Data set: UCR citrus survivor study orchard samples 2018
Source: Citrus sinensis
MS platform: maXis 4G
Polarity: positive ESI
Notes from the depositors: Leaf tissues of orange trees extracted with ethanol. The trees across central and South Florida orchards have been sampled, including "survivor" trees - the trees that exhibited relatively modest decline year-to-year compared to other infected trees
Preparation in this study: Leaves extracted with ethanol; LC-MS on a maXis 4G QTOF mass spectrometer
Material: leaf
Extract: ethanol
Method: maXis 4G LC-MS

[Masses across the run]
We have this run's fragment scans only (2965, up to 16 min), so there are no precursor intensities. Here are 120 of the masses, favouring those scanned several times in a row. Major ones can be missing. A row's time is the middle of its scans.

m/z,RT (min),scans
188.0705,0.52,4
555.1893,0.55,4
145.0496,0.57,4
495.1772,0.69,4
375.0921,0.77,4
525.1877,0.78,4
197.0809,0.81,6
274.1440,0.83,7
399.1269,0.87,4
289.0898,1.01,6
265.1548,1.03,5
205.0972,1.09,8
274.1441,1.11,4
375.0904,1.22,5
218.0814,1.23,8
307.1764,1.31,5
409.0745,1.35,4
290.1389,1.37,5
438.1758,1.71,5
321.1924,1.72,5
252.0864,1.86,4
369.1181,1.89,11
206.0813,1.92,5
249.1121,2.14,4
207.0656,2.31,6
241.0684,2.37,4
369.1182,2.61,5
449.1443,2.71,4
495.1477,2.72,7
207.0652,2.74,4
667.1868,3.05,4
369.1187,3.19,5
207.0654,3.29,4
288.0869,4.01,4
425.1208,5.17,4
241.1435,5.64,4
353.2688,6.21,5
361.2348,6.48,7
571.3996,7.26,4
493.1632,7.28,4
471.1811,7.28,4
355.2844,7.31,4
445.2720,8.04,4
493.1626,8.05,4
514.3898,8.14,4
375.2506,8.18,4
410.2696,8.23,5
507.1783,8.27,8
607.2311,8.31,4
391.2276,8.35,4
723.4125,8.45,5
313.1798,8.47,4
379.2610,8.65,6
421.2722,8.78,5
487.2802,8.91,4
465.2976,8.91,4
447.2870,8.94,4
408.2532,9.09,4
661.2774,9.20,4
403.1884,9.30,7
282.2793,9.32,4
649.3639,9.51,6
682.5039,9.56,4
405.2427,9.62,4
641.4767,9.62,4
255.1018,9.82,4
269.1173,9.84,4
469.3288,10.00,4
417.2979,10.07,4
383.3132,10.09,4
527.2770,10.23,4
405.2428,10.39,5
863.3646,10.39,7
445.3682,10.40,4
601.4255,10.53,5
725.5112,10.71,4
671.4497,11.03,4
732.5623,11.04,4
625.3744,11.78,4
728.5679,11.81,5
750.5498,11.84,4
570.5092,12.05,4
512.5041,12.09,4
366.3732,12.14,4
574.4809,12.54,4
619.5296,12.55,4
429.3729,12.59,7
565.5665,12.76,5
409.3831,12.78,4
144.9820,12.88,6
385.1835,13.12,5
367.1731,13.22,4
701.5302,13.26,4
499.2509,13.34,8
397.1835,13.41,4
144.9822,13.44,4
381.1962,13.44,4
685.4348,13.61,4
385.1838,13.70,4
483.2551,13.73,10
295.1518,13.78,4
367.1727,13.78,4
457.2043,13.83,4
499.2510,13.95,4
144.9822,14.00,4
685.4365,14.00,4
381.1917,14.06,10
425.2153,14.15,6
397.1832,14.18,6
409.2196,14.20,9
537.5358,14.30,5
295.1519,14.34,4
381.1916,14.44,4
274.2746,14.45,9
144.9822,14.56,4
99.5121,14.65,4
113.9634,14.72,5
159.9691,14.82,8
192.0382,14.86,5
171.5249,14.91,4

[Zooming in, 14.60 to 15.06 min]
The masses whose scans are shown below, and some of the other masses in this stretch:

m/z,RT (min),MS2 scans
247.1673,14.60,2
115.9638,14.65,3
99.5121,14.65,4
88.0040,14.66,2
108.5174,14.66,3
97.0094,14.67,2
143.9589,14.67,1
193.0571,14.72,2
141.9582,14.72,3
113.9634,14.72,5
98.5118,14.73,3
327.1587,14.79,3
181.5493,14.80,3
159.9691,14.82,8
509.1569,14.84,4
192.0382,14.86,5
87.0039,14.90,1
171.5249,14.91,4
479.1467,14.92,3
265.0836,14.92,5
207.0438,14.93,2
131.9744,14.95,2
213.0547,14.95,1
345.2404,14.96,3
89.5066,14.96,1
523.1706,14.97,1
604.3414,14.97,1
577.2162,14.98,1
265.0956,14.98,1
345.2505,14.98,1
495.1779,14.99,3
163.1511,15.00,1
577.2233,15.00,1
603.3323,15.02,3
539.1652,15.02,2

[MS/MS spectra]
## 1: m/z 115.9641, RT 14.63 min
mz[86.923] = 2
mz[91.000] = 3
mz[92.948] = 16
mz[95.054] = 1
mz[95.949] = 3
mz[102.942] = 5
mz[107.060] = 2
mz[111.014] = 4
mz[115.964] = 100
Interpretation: Likely inorganic or metal-containing ion. This scan alone may not settle the call. (p = 0.73)

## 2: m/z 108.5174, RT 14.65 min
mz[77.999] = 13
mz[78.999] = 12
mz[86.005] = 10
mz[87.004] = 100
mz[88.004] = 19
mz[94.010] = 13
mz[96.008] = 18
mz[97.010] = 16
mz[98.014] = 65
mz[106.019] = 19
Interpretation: No formula scored well. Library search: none.

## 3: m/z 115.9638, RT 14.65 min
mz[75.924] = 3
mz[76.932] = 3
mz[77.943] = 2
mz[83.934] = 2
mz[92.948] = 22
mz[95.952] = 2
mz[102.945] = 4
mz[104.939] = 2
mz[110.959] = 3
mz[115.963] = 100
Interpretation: Likely inorganic or metal-containing ion. (p = 0.80)

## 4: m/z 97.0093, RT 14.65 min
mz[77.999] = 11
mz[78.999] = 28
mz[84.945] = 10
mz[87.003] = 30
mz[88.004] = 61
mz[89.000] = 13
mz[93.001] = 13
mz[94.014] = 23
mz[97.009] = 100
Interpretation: Tentative composition C2H3F2O2+.

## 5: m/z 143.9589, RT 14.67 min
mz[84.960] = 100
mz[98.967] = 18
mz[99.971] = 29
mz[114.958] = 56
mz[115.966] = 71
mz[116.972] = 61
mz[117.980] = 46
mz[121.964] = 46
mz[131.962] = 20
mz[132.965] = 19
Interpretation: Likely inorganic or metal-containing ion. (p = 0.80)

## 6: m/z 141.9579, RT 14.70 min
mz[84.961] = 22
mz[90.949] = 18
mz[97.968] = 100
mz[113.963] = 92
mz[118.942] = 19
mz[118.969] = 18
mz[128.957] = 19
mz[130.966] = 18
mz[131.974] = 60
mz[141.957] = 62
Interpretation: Likely inorganic or metal-containing ion. (p = 0.80)

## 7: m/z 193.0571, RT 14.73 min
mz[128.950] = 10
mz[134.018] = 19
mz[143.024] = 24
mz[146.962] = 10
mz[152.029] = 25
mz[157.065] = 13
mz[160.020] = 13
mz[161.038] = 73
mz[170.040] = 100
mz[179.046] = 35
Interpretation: Probably not a sample metabolite as such: calcium adduct ion, CaC6H17O2S+. (p = 0.60)

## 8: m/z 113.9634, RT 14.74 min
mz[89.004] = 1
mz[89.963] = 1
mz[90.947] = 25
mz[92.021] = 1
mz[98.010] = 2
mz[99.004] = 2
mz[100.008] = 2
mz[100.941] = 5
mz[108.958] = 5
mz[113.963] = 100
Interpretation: Likely inorganic or metal-containing ion. (p = 0.80)

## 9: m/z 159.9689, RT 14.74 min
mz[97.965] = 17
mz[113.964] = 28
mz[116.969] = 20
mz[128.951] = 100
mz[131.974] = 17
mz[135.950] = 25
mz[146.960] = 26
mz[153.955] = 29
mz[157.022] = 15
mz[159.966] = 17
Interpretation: Likely inorganic or metal-containing ion. (p = 0.65)

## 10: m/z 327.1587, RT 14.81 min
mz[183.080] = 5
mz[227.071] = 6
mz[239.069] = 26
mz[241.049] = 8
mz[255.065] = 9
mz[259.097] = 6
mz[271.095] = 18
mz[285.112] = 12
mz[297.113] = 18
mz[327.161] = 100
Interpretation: Precursor loses C3H6 to 285.112, C5H8 to 259.097. No formula scored well. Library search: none.

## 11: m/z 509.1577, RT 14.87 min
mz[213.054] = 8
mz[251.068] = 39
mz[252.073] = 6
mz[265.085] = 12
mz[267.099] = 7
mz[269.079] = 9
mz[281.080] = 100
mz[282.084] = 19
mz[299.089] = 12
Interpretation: Tentative composition C29H26NaO7+. This scan alone may not settle the call. (p = 0.72).
Peaks:
  213.054 C13H9O3+
  251.068 C14H12NaO3+
  265.085 C17H13O3+
  267.099 C15H16NaO3+
  281.080 C17H13O4+
  299.089 C15H16NaO5+

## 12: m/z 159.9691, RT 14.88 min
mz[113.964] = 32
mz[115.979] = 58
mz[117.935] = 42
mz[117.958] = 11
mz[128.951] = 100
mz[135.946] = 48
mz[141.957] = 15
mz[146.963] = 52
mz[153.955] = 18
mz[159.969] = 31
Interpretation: Likely inorganic or metal-containing ion. (p = 0.65)

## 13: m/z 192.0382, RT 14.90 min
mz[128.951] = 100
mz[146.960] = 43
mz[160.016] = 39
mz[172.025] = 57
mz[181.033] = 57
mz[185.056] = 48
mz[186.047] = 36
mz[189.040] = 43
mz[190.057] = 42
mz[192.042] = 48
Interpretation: No formula scored well. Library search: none.

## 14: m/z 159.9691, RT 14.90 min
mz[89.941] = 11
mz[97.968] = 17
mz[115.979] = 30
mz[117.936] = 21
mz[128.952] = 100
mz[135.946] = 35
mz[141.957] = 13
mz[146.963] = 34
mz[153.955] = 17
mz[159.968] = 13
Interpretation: Likely inorganic or metal-containing ion. (p = 0.80)

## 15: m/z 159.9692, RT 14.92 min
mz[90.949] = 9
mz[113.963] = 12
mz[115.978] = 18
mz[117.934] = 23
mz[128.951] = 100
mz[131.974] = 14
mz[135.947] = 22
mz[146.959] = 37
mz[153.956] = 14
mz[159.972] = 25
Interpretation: Likely inorganic or metal-containing ion. (p = 0.80)

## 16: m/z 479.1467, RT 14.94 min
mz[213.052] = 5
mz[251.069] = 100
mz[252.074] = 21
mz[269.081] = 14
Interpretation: Composition C28H24NaO6+; not identified further.

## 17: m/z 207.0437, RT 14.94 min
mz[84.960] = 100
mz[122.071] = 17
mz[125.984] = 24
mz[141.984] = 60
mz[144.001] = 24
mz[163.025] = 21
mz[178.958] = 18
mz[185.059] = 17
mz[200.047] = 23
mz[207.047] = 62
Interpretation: No formula scored well. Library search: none.

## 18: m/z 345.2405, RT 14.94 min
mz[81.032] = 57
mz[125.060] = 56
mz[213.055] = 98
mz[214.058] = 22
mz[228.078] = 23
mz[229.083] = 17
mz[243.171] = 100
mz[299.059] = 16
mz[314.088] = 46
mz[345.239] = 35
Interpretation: Tentative composition C20H34NaO3+. This scan alone may not settle the call.

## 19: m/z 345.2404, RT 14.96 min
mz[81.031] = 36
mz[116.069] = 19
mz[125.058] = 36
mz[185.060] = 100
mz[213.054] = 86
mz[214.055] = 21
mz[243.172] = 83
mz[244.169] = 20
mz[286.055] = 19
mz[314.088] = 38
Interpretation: Tentative composition C20H34NaO3+. Some main peaks are unassigned, so the spectrum may be mixed.

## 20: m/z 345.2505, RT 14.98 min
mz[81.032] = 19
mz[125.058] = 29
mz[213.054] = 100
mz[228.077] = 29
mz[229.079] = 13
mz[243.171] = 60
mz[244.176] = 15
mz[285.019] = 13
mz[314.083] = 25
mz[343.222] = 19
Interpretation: No formula scored well. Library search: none.

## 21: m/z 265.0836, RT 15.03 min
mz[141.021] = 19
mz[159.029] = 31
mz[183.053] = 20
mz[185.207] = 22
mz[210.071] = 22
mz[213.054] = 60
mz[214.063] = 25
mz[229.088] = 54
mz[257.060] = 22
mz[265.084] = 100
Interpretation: Composition C15H14NaO3+; not identified further. This ion alone may not settle the call. Some main peaks are unassigned, so the spectrum may be mixed.

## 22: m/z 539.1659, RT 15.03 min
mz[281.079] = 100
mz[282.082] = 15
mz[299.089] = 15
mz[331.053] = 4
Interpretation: Composition C30H28NaO8+; not identified further.

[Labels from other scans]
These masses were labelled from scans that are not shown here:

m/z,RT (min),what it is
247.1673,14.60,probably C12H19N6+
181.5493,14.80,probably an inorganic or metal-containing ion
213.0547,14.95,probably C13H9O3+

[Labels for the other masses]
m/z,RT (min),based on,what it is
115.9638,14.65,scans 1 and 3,probably an inorganic or metal-containing ion
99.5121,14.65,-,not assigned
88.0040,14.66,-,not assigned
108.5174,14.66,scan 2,not assigned
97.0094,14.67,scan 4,tentatively C2H3F2O2+
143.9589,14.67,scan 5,probably an inorganic or metal-containing ion
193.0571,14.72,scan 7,probably a calcium adduct ion
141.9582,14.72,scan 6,probably an inorganic or metal-containing ion
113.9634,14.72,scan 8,probably an inorganic or metal-containing ion
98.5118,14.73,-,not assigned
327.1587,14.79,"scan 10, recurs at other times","not assigned (perhaps background, or a peak's tail)"
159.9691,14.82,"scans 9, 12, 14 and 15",probably an inorganic or metal-containing ion
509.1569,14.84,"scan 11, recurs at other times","tentatively C29H26NaO7+ (perhaps background, or a peak's tail)"
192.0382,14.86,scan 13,not assigned
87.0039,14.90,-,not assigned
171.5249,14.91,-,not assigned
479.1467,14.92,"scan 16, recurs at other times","probably C28H24NaO6+ (perhaps background, or a peak's tail)"
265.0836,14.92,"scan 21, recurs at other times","probably C15H14NaO3+ (the spectrum may be mixed) (perhaps background, or a peak's tail)"
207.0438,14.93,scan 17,not assigned
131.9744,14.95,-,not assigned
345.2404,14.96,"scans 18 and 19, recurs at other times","tentatively C20H34NaO3+ (perhaps background, or a peak's tail)"
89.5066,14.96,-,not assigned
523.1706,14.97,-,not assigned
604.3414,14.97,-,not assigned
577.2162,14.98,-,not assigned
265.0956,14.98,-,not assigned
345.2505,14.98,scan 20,not assigned
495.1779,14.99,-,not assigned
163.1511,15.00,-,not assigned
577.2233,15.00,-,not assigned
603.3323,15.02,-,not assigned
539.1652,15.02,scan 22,probably C30H28NaO8+